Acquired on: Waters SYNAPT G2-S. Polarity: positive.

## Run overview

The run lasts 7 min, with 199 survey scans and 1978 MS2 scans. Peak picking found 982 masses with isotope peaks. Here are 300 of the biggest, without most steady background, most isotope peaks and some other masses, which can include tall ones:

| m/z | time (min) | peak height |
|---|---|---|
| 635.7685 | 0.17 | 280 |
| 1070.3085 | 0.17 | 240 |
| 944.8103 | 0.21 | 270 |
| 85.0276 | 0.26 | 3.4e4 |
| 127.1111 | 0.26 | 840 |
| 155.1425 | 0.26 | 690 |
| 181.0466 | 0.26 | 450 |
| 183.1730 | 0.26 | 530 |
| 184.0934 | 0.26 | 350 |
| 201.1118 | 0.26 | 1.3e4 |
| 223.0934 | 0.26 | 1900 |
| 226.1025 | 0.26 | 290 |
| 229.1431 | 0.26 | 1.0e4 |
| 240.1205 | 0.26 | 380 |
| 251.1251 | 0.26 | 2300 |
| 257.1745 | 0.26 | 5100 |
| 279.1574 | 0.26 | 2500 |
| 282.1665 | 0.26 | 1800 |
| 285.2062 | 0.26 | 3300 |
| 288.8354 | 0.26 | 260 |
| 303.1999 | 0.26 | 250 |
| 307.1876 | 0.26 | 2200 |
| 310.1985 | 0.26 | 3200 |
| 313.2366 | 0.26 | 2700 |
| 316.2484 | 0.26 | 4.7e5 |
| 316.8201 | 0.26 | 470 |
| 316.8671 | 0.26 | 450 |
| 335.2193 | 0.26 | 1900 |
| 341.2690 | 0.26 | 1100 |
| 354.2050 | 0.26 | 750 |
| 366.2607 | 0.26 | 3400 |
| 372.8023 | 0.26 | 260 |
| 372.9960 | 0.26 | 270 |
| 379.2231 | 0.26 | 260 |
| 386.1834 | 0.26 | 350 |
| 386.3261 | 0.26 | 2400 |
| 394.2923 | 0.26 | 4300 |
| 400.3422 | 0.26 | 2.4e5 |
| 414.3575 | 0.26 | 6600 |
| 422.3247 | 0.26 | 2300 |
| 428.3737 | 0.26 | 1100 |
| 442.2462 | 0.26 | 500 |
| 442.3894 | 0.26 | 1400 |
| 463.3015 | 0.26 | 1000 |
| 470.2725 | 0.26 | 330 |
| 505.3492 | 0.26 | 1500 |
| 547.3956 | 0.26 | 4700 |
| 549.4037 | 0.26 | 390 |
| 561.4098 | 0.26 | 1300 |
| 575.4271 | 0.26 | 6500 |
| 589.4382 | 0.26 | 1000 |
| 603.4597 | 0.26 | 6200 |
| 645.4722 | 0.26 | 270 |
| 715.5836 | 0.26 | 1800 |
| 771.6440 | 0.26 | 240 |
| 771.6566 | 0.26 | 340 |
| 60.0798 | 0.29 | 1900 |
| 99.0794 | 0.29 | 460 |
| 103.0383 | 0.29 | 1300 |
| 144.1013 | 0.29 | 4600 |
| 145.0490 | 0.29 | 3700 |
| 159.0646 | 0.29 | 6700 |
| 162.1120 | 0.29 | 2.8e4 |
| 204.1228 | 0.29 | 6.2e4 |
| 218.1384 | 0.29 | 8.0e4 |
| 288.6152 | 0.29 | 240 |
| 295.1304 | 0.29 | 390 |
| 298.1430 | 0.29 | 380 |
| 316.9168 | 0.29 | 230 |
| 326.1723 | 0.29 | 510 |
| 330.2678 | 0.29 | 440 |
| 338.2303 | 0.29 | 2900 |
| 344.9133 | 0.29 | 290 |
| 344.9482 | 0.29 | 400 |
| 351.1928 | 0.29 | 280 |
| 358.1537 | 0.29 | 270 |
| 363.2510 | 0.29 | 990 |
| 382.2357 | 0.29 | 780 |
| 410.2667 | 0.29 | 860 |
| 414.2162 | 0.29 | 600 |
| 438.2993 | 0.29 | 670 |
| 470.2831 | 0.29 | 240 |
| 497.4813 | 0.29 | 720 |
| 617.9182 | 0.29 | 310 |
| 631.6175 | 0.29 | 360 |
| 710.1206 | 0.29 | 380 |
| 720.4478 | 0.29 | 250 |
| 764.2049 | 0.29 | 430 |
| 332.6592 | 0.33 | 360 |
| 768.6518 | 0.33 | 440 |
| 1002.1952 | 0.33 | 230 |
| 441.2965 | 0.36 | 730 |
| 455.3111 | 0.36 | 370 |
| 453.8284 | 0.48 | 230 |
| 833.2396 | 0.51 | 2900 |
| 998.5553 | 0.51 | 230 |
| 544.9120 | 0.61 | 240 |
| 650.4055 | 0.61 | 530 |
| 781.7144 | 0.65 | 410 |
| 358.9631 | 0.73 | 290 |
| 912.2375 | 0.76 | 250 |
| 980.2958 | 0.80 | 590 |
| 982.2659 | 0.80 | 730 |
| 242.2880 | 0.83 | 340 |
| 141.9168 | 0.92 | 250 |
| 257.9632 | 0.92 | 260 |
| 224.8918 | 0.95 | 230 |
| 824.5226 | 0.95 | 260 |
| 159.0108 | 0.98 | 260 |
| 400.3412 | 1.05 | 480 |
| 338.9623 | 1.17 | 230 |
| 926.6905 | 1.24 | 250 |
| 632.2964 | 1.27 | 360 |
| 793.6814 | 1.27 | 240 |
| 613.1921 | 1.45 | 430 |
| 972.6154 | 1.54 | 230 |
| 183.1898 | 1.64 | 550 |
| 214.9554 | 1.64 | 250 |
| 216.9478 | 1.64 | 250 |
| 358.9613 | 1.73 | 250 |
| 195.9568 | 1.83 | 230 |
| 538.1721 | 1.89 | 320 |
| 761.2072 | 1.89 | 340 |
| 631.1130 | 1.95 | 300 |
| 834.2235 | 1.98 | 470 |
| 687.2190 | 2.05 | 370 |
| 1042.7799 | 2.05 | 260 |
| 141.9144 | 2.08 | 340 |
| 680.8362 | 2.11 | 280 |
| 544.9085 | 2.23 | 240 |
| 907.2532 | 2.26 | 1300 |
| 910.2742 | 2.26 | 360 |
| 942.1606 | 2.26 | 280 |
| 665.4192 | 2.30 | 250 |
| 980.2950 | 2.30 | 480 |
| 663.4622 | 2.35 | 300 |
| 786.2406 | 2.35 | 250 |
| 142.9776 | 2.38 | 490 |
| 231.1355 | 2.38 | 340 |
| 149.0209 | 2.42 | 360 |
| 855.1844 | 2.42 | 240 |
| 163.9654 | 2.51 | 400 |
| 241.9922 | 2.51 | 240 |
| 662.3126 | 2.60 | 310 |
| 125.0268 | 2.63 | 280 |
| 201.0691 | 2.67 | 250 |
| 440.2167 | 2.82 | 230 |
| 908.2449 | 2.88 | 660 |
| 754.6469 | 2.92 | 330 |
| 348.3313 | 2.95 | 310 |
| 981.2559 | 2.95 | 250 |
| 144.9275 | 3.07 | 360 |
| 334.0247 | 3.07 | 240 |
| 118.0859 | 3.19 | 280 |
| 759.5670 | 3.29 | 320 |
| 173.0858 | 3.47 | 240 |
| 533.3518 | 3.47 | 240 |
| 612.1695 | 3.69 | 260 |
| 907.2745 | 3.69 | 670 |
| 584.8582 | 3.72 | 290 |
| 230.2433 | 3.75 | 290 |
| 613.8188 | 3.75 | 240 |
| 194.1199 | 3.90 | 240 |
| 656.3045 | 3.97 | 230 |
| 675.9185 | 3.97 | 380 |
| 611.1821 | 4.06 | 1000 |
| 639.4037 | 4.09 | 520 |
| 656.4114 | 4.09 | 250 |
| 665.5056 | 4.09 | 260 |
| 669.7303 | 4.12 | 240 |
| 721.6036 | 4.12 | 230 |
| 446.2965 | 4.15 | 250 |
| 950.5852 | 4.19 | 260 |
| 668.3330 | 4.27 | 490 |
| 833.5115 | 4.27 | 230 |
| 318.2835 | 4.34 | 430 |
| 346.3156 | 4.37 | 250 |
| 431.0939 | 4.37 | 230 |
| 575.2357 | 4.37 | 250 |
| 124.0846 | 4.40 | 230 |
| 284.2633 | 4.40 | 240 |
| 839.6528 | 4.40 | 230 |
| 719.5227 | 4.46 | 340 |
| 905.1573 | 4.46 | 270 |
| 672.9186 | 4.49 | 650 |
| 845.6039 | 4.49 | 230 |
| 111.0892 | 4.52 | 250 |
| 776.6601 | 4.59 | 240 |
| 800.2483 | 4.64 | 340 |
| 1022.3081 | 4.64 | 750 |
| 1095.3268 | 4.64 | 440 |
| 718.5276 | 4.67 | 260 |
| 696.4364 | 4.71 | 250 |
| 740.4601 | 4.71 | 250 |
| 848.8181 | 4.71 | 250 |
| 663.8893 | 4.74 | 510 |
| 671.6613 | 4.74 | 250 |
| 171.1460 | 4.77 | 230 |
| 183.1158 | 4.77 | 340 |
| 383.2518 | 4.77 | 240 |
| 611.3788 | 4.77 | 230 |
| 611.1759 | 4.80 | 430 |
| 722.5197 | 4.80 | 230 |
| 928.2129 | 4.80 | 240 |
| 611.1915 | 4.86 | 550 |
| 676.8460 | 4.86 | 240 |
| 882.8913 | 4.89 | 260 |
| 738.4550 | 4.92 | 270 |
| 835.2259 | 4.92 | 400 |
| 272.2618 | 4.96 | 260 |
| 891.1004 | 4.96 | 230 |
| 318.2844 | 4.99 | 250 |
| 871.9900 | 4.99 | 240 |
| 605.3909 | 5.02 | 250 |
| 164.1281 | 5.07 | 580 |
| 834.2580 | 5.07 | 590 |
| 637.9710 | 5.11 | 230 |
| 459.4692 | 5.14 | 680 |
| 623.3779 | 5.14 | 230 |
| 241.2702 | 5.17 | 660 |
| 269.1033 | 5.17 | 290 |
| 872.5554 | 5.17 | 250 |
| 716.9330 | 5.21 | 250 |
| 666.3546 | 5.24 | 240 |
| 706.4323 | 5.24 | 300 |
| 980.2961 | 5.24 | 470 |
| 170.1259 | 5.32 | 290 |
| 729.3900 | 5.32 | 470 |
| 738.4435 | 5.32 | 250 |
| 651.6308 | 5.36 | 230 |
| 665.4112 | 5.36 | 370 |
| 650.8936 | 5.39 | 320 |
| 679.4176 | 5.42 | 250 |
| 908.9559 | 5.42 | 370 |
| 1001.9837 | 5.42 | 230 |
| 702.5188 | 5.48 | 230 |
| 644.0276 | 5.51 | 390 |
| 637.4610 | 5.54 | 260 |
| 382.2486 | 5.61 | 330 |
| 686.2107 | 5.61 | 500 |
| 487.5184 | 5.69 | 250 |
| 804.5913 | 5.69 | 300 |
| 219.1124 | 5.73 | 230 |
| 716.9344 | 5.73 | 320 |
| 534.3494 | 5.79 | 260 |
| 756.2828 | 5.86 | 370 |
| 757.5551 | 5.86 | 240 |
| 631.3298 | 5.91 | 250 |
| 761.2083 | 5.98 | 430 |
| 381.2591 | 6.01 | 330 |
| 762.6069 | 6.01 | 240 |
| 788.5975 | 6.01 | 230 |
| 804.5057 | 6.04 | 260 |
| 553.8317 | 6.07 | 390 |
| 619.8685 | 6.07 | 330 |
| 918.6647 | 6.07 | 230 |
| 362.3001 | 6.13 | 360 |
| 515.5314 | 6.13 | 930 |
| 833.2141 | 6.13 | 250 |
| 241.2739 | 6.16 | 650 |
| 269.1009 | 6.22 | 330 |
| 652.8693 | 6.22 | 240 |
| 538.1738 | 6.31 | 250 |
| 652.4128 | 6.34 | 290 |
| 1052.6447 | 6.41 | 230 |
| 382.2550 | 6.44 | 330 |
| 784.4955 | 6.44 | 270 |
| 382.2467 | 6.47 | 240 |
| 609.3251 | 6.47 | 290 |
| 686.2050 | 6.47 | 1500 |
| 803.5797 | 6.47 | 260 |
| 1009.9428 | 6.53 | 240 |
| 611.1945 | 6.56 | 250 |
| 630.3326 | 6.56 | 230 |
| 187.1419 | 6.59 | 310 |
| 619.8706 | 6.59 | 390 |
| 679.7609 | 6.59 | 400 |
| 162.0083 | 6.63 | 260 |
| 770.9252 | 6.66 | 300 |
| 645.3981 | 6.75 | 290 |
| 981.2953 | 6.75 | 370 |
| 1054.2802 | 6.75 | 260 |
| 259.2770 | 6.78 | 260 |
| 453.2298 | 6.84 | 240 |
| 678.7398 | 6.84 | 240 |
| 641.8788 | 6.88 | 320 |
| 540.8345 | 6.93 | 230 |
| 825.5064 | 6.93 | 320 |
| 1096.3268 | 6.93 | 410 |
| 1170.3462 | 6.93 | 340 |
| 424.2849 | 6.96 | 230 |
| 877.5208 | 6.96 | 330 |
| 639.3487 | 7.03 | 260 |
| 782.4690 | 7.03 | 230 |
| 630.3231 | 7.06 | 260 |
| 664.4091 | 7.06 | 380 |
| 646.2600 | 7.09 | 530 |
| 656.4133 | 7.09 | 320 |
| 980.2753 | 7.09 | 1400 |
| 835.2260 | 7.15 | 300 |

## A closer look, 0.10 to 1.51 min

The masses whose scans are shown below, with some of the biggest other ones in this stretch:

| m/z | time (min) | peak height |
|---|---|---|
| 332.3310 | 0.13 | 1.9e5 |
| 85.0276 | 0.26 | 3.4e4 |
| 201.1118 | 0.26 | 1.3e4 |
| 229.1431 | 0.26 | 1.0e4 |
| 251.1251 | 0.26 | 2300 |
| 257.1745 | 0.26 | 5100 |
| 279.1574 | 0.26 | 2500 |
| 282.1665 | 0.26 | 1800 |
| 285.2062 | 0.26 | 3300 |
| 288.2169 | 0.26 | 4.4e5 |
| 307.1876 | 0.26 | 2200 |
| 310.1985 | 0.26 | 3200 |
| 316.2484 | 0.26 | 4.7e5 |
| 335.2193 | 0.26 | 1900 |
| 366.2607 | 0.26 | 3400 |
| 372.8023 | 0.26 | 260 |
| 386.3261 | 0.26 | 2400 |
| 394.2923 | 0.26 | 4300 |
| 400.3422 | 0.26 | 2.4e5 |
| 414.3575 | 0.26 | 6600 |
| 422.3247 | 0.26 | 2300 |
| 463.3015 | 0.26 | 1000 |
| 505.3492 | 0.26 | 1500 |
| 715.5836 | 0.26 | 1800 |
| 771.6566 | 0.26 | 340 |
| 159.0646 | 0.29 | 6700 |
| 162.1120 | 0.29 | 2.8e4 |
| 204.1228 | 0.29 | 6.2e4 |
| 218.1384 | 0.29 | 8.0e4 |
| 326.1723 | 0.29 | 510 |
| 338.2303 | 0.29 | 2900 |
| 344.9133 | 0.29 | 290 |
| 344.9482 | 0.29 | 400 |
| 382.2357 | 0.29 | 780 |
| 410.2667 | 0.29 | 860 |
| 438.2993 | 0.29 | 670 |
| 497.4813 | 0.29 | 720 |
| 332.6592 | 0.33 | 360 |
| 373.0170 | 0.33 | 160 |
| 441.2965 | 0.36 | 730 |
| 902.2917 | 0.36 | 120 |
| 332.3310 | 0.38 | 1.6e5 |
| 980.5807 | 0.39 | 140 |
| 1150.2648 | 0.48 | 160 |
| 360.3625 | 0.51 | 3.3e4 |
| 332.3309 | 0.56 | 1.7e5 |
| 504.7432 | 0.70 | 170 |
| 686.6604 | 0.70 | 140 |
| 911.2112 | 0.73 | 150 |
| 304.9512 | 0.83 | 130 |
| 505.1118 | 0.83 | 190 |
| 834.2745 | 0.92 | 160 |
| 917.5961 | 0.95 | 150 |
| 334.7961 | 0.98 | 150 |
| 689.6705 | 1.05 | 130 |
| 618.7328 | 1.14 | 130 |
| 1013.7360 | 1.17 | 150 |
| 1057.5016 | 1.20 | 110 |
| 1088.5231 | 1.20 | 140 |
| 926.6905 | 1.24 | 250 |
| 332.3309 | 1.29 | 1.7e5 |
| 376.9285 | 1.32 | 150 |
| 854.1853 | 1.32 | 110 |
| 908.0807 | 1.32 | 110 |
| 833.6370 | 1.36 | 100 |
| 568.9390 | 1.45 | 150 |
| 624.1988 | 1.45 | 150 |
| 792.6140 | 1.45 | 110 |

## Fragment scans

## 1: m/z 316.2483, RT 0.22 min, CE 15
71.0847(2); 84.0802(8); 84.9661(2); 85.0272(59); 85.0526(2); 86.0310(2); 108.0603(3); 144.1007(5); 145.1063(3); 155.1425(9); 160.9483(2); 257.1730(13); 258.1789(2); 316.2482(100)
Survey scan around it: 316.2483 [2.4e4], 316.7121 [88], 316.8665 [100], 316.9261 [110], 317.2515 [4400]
acylcarnitine; CAR 10:0; C17H33NO4; [M+H]+.
Peaks:
  m/z 316.2482 C17H34NO4+ (precursor)
  m/z 257.1730 C14H25O4+ loss of C3H9N
  m/z 155.1425 C10H19O+
  m/z 144.1007 C7H14NO2+
  m/z 85.0272 C4H5O2+
  m/z 84.0802 C5H10N+

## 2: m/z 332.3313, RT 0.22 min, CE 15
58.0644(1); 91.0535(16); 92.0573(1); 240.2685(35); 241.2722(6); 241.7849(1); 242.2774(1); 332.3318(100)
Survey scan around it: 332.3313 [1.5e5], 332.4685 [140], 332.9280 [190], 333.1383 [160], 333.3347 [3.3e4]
Benzyl-dimethyl-tetradecylammonium, CCCCCCCCCCCCCC[N+](C)(C)Cc1ccccc1 or a close isomer (C23H42N, [M]+). Likely class: Benzene and substituted derivatives.
Peaks:
  m/z 332.3318 C23H42N+ (precursor)
  m/z 240.2685 C16H34N+ loss of C7H8
  m/z 91.0535 C7H7+

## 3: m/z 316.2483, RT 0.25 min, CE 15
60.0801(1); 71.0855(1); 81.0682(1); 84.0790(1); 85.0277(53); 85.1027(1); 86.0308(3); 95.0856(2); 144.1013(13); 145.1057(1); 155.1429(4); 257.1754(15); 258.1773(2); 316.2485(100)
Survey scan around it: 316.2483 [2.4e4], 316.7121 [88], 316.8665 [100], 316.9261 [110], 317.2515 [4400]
CAR 10:0, C17H33NO4, [M+H]+ (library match).
Peaks:
  m/z 316.2485 C17H34NO4+ (precursor)
  m/z 257.1754 C14H25O4+ loss of C3H9N
  m/z 155.1429 C10H19O+
  m/z 144.1013 C7H14NO2+
  m/z 95.0856 C7H11+
  m/z 85.0277 C4H5O2+
  m/z 81.0682 C6H9+
  m/z 71.0855 C5H11+
  m/z 60.0801 C3H10N+

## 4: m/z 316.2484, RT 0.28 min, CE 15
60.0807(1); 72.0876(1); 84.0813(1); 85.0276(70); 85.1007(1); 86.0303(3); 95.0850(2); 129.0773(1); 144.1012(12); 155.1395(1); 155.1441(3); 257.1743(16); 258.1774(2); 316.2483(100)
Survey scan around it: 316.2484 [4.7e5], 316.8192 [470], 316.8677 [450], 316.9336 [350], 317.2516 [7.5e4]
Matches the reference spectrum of CAR 10:0: C17H33NO4, ion [M+H]+.
Peaks:
  m/z 316.2483 C17H34NO4+ (precursor)
  m/z 257.1743 C14H25O4+ loss of C3H9N
  m/z 155.1441 C10H19O+
  m/z 144.1012 C7H14NO2+
  m/z 95.0850 C7H11+
  m/z 85.1007 C6H13+
  m/z 85.0276 C4H5O2+
  m/z 60.0807 C3H10N+

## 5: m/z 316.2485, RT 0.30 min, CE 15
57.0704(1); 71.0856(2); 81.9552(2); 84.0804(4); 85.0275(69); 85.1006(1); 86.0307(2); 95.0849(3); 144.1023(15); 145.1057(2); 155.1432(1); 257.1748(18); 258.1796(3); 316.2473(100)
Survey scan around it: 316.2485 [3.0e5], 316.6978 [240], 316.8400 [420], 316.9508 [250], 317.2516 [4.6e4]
CAR 10:0, C17H33NO4, [M+H]+; acylcarnitine by its class-specific fragments.
Peaks:
  m/z 316.2473 C17H34NO4+ (precursor)
  m/z 257.1748 C14H25O4+ loss of C3H9N
  m/z 144.1023 C7H14NO2+
  m/z 95.0849 C7H11+
  m/z 85.0275 C4H5O2+
  m/z 84.0804 C5H10N+

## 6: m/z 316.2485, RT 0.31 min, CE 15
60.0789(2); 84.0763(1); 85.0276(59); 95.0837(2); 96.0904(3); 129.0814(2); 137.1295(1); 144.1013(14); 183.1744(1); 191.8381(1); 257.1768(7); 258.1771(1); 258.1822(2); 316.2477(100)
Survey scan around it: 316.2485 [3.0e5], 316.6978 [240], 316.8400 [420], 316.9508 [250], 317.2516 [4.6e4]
C17H33NO4, seen as [M+H]+: CAR 10:0.
Peaks:
  m/z 316.2477 C17H34NO4+ (precursor)
  m/z 144.1013 C7H14NO2+
  m/z 95.0837 C7H11+
  m/z 85.0276 C4H5O2+
  m/z 60.0789 C3H10N+

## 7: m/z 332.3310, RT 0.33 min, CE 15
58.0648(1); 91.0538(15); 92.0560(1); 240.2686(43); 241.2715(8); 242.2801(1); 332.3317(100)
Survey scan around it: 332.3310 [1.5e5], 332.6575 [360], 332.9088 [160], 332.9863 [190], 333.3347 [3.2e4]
Benzyl-dimethyl-tetradecylammonium, CCCCCCCCCCCCCC[N+](C)(C)Cc1ccccc1 or a close isomer (C23H42N, [M]+). Likely class: Benzene and substituted derivatives.
Peaks:
  m/z 332.3317 C23H42N+ (precursor)
  m/z 240.2686 C16H34N+ loss of C7H8
  m/z 91.0538 C7H7+

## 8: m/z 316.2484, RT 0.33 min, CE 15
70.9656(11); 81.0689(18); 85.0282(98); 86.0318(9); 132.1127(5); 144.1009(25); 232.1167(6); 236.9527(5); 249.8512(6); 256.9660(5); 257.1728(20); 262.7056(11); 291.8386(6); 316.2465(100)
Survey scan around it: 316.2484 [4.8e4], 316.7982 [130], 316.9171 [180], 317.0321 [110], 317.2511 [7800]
Level 3: CAR 10:0 | C17H33NO4 | [M+H]+.
Peaks:
  m/z 316.2465 C17H34NO4+ (precursor)
  m/z 257.1728 C14H25O4+ loss of C3H9N
  m/z 144.1009 C7H14NO2+
  m/z 85.0282 C4H5O2+
  m/z 81.0689 C6H9+

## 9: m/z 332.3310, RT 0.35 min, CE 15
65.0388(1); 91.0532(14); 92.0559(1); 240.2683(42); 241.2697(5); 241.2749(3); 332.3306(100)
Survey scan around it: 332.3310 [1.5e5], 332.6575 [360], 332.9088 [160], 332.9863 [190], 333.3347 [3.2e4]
Benzyl-dimethyl-tetradecylammonium, CCCCCCCCCCCCCC[N+](C)(C)Cc1ccccc1 or a close isomer (C23H42N, [M]+). Likely class: Benzene and substituted derivatives.
Peaks:
  m/z 332.3306 C23H42N+ (precursor)
  m/z 240.2683 C16H34N+ loss of C7H8
  m/z 91.0532 C7H7+

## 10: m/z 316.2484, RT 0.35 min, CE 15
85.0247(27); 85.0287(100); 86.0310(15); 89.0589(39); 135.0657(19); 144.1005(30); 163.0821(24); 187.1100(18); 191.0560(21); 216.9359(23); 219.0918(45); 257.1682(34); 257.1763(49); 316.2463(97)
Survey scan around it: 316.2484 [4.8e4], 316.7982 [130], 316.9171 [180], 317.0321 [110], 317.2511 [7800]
CAR 10:0, C17H33NO4, [M+H]+; acylcarnitine by its class-specific fragments.
Peaks:
  m/z 316.2463 C17H34NO4+ (precursor)
  m/z 257.1763 C14H25O4+ loss of C3H9N
  m/z 144.1005 C7H14NO2+
  m/z 135.0657 C5H11O4+
  m/z 85.0287 C4H5O2+

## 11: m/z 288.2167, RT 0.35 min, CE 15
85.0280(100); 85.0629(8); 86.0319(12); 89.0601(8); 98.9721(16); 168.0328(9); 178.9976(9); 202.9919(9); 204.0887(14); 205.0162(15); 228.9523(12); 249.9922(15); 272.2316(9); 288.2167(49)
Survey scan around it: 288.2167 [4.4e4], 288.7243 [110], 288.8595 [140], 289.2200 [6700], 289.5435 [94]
The ion is C15H30NO4+. Likely class: Fatty Acyls.
Peaks:
  m/z 288.2167 C15H30NO4+ (precursor)
  m/z 85.0629 C5H9O+
  m/z 85.0280 C4H5O2+

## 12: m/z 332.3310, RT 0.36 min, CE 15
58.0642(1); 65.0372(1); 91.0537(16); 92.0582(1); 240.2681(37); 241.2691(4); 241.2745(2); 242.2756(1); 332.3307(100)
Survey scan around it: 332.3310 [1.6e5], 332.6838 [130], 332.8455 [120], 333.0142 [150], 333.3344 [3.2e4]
Benzyl-dimethyl-tetradecylammonium, CCCCCCCCCCCCCC[N+](C)(C)Cc1ccccc1 or a close isomer (C23H42N, [M]+). Likely class: Benzene and substituted derivatives.
Peaks:
  m/z 332.3307 C23H42N+ (precursor)
  m/z 240.2681 C16H34N+ loss of C7H8
  m/z 91.0537 C7H7+

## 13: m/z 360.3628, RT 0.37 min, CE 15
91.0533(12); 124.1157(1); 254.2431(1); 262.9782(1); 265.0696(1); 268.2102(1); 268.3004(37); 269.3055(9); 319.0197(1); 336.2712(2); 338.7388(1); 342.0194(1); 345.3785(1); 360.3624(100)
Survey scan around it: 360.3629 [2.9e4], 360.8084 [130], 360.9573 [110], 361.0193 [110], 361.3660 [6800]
Cetalkonium, CCCCCCCCCCCCCCCC[N+](C)(C)Cc1ccccc1 or a close isomer (C25H46N, [M]+). Likely class: Benzene and substituted derivatives.
Peaks:
  m/z 360.3624 C25H46N+ (precursor)
  m/z 268.3004 C18H38N+ loss of C7H8
  m/z 91.0533 C7H7+

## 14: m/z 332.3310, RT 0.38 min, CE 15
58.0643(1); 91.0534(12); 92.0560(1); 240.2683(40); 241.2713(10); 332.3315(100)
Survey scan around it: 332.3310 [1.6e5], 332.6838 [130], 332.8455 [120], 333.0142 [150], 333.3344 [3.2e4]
Benzyl-dimethyl-tetradecylammonium, CCCCCCCCCCCCCC[N+](C)(C)Cc1ccccc1 or a close isomer (C23H42N, [M]+). Likely class: Benzene and substituted derivatives.
Peaks:
  m/z 332.3315 C23H42N+ (precursor)
  m/z 240.2683 C16H34N+ loss of C7H8
  m/z 91.0534 C7H7+

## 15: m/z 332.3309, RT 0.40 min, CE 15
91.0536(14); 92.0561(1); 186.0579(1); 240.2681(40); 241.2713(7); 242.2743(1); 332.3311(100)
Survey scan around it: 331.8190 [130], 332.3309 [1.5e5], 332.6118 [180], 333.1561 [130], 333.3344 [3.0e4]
Benzyl-dimethyl-tetradecylammonium, CCCCCCCCCCCCCC[N+](C)(C)Cc1ccccc1 or a close isomer (C23H42N, [M]+).
Peaks:
  m/z 332.3311 C23H42N+ (precursor)
  m/z 240.2681 C16H34N+ loss of C7H8
  m/z 91.0536 C7H7+

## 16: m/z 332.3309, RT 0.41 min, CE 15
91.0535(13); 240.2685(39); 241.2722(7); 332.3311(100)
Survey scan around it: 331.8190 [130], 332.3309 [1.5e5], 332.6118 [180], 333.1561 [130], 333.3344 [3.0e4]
Benzyl-dimethyl-tetradecylammonium, CCCCCCCCCCCCCC[N+](C)(C)Cc1ccccc1 or a close isomer (C23H42N, [M]+).
Peaks:
  m/z 332.3311 C23H42N+ (precursor)
  m/z 240.2685 C16H34N+ loss of C7H8
  m/z 91.0535 C7H7+

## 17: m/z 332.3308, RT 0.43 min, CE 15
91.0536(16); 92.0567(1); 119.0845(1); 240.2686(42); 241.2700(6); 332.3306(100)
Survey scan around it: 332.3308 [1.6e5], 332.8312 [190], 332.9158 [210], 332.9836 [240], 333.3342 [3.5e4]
Benzyl-dimethyl-tetradecylammonium, CCCCCCCCCCCCCC[N+](C)(C)Cc1ccccc1 or a close isomer (C23H42N, [M]+). Likely class: Benzene and substituted derivatives.
Peaks:
  m/z 332.3306 C23H42N+ (precursor)
  m/z 240.2686 C16H34N+ loss of C7H8
  m/z 91.0536 C7H7+

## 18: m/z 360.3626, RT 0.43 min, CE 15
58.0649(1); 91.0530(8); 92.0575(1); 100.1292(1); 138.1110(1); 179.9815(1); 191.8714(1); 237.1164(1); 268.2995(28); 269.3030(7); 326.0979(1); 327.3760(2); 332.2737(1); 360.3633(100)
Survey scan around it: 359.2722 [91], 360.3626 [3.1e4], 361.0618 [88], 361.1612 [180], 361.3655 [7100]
Cetalkonium, CCCCCCCCCCCCCCCC[N+](C)(C)Cc1ccccc1 or a close isomer (C25H46N, [M]+). Likely class: Benzene and substituted derivatives.
Peaks:
  m/z 360.3633 C25H46N+ (precursor)
  m/z 268.2995 C18H38N+ loss of C7H8
  m/z 91.0530 C7H7+

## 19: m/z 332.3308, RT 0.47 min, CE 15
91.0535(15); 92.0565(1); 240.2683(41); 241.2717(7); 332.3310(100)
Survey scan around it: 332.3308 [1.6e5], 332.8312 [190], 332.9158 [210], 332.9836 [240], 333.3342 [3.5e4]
Benzyl-dimethyl-tetradecylammonium, CCCCCCCCCCCCCC[N+](C)(C)Cc1ccccc1 or a close isomer (C23H42N, [M]+). Likely class: Benzene and substituted derivatives.
Peaks:
  m/z 332.3310 C23H42N+ (precursor)
  m/z 240.2683 C16H34N+ loss of C7H8
  m/z 91.0535 C7H7+

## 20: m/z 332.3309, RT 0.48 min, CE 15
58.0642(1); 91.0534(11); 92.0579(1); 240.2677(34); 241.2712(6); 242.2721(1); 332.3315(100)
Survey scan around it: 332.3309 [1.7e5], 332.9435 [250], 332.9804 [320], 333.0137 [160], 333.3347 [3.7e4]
Benzyl-dimethyl-tetradecylammonium, CCCCCCCCCCCCCC[N+](C)(C)Cc1ccccc1 or a close isomer (C23H42N, [M]+). Likely class: Benzene and substituted derivatives.
Peaks:
  m/z 332.3315 C23H42N+ (precursor)
  m/z 240.2677 C16H34N+ loss of C7H8
  m/z 91.0534 C7H7+

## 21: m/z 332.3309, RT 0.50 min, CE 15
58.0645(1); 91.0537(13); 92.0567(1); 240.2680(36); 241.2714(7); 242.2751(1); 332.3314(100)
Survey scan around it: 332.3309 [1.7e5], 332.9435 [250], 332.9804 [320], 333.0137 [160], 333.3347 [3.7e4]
Benzyl-dimethyl-tetradecylammonium, CCCCCCCCCCCCCC[N+](C)(C)Cc1ccccc1 or a close isomer (C23H42N, [M]+).
Peaks:
  m/z 332.3314 C23H42N+ (precursor)
  m/z 240.2680 C16H34N+ loss of C7H8
  m/z 91.0537 C7H7+

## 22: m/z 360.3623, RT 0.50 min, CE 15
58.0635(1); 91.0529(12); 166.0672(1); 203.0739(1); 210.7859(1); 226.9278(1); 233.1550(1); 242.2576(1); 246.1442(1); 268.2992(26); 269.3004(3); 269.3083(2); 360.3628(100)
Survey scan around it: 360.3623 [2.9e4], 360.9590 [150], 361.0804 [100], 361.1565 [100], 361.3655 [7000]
Cetalkonium, CCCCCCCCCCCCCCCC[N+](C)(C)Cc1ccccc1 or a close isomer (C25H46N, [M]+).
Peaks:
  m/z 360.3628 C25H46N+ (precursor)
  m/z 268.2992 C18H38N+ loss of C7H8
  m/z 91.0529 C7H7+

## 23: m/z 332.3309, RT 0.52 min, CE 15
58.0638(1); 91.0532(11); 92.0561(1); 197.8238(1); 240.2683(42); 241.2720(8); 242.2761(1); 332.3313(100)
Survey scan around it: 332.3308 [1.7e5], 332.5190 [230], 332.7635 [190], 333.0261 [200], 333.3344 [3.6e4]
Benzyl-dimethyl-tetradecylammonium, CCCCCCCCCCCCCC[N+](C)(C)Cc1ccccc1 or a close isomer (C23H42N, [M]+). Likely class: Benzene and substituted derivatives.
Peaks:
  m/z 332.3313 C23H42N+ (precursor)
  m/z 240.2683 C16H34N+ loss of C7H8
  m/z 91.0532 C7H7+

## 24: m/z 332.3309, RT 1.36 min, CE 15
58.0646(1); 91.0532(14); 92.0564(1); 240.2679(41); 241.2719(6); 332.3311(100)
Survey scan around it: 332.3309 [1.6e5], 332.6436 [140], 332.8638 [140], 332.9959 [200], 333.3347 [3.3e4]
Benzyl-dimethyl-tetradecylammonium, CCCCCCCCCCCCCC[N+](C)(C)Cc1ccccc1 or a close isomer (C23H42N, [M]+). Likely class: Benzene and substituted derivatives.
Peaks:
  m/z 332.3311 C23H42N+ (precursor)
  m/z 240.2679 C16H34N+ loss of C7H8
  m/z 91.0532 C7H7+

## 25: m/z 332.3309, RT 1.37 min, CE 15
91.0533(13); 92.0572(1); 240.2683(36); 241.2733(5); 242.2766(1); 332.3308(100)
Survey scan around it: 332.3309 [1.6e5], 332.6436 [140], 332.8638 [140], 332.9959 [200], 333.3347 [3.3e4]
Benzyl-dimethyl-tetradecylammonium, CCCCCCCCCCCCCC[N+](C)(C)Cc1ccccc1 or a close isomer (C23H42N, [M]+).
Peaks:
  m/z 332.3308 C23H42N+ (precursor)
  m/z 240.2683 C16H34N+ loss of C7H8
  m/z 91.0533 C7H7+

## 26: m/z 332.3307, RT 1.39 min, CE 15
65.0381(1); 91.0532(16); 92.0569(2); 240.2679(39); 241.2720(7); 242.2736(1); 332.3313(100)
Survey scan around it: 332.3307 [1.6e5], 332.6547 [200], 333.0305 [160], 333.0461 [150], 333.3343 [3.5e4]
Benzyl-dimethyl-tetradecylammonium, CCCCCCCCCCCCCC[N+](C)(C)Cc1ccccc1 or a close isomer (C23H42N, [M]+).
Peaks:
  m/z 332.3313 C23H42N+ (precursor)
  m/z 240.2679 C16H34N+ loss of C7H8
  m/z 91.0532 C7H7+

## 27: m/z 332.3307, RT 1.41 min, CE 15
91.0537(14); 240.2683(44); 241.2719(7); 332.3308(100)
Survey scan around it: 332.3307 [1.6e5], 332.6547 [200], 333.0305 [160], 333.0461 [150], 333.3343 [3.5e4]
Benzyl-dimethyl-tetradecylammonium, CCCCCCCCCCCCCC[N+](C)(C)Cc1ccccc1 or a close isomer (C23H42N, [M]+).
Peaks:
  m/z 332.3308 C23H42N+ (precursor)
  m/z 240.2683 C16H34N+ loss of C7H8
  m/z 91.0537 C7H7+

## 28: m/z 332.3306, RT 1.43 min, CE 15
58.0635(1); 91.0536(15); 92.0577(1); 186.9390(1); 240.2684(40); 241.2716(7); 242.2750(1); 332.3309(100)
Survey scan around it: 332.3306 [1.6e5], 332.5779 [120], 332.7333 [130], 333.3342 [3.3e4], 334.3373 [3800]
Benzyl-dimethyl-tetradecylammonium, CCCCCCCCCCCCCC[N+](C)(C)Cc1ccccc1 or a close isomer (C23H42N, [M]+). Likely class: Benzene and substituted derivatives.
Peaks:
  m/z 332.3309 C23H42N+ (precursor)
  m/z 240.2684 C16H34N+ loss of C7H8
  m/z 91.0536 C7H7+

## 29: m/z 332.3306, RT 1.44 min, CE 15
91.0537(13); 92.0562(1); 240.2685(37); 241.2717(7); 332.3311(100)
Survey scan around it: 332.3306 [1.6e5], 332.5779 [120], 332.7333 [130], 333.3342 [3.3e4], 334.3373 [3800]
Benzyl-dimethyl-tetradecylammonium, CCCCCCCCCCCCCC[N+](C)(C)Cc1ccccc1 or a close isomer (C23H42N, [M]+). Likely class: Benzene and substituted derivatives.
Peaks:
  m/z 332.3311 C23H42N+ (precursor)
  m/z 240.2685 C16H34N+ loss of C7H8
  m/z 91.0537 C7H7+

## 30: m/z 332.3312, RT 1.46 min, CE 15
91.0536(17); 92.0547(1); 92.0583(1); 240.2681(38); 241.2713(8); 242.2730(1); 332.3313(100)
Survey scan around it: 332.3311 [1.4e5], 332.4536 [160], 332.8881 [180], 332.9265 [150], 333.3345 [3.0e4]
Benzyl-dimethyl-tetradecylammonium, CCCCCCCCCCCCCC[N+](C)(C)Cc1ccccc1 or a close isomer (C23H42N, [M]+). Likely class: Benzene and substituted derivatives.
Peaks:
  m/z 332.3313 C23H42N+ (precursor)
  m/z 240.2681 C16H34N+ loss of C7H8
  m/z 91.0536 C7H7+

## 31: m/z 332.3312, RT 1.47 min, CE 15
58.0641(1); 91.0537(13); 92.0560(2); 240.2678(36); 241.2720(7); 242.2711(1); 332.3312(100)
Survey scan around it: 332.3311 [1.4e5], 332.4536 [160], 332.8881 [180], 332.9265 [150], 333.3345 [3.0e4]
Benzyl-dimethyl-tetradecylammonium, CCCCCCCCCCCCCC[N+](C)(C)Cc1ccccc1 or a close isomer (C23H42N, [M]+). Likely class: Benzene and substituted derivatives.
Peaks:
  m/z 332.3312 C23H42N+ (precursor)
  m/z 240.2678 C16H34N+ loss of C7H8
  m/z 91.0537 C7H7+

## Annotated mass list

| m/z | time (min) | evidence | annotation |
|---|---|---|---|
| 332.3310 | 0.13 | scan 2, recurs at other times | Benzyl-dimethyl-tetradecylammonium or an isomer, C23H42N [M]+, usually a lab contaminant (perhaps background, or a peak's tail) |
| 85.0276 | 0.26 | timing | probably an in-source fragment of the molecule that gives 316.2484 (CAR 10:0) |
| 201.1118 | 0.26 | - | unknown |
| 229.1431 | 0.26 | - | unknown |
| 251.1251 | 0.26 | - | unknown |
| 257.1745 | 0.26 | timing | probably an in-source fragment of the molecule that gives 316.2484 (CAR 10:0) |
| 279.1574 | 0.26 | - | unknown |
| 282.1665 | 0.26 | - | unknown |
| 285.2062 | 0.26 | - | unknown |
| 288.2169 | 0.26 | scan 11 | C15H30NO4+, which with 310.1985 and 326.1723 fits [M+H]+ of C15H29NO4 |
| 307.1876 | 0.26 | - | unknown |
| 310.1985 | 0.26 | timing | probably [M+Na]+ of the molecule that gives 288.2169 (C15H29NO4) |
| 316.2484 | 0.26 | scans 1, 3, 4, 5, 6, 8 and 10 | CAR 10:0, C17H33NO4 [M+H]+ |
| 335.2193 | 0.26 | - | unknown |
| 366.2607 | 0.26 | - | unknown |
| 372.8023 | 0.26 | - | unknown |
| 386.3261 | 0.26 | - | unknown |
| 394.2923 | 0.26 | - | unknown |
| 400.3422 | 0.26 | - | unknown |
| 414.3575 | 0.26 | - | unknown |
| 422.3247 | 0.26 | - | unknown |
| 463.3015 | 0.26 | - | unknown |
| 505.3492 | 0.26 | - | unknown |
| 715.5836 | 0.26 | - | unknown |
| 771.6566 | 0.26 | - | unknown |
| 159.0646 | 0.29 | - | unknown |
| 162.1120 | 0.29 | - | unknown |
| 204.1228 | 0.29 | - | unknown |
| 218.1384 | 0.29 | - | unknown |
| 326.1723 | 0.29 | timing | probably [M+K]+ of the molecule that gives 288.2169 (C15H29NO4) |
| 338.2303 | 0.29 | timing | probably [M+Na]+ of the molecule that gives 316.2484 (CAR 10:0) |
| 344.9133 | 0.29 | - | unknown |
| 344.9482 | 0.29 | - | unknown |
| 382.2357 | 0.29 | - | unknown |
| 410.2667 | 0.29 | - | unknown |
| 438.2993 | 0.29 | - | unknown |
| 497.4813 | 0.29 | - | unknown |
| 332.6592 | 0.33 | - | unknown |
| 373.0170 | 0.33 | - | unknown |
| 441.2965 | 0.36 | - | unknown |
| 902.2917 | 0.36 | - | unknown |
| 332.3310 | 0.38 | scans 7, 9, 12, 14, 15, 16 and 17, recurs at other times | Benzyl-dimethyl-tetradecylammonium or an isomer, C23H42N [M]+, usually a lab contaminant (perhaps background, or a peak's tail) |
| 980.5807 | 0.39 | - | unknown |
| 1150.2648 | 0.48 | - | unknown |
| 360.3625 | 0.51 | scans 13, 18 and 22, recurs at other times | Cetalkonium or an isomer, C25H46N [M]+, usually a lab contaminant (perhaps background, or a peak's tail) |
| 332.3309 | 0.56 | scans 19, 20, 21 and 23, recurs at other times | Benzyl-dimethyl-tetradecylammonium or an isomer, C23H42N [M]+, usually a lab contaminant (perhaps background, or a peak's tail) |
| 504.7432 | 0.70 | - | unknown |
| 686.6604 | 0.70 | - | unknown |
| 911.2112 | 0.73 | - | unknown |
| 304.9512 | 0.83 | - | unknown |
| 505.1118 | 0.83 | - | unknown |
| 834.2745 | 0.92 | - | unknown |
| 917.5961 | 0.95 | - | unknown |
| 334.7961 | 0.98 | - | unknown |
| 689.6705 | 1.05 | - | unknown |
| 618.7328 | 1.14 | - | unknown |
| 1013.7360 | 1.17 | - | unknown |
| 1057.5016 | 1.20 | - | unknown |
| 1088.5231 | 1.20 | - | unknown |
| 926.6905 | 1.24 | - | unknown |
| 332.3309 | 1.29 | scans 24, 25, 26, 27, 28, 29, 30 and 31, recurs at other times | Benzyl-dimethyl-tetradecylammonium or an isomer, C23H42N [M]+, usually a lab contaminant (perhaps background, or a peak's tail) |
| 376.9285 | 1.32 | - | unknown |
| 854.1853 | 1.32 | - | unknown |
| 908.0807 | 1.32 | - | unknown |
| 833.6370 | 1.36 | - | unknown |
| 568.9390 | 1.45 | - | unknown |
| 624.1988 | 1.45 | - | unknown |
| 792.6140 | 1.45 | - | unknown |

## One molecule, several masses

- At 0.26 min, 4 masses probably come from one molecule, CAR 10:0 (C17H33NO4): 316.2484 [M+H]+, 338.2303 [M+Na]+, 85.0276 fragment and 257.1745 fragment.
- At 0.26 min, 3 masses probably come from one molecule, C15H29NO4: 288.2169 [M+H]+, 310.1985 [M+Na]+ and 326.1723 [M+K]+.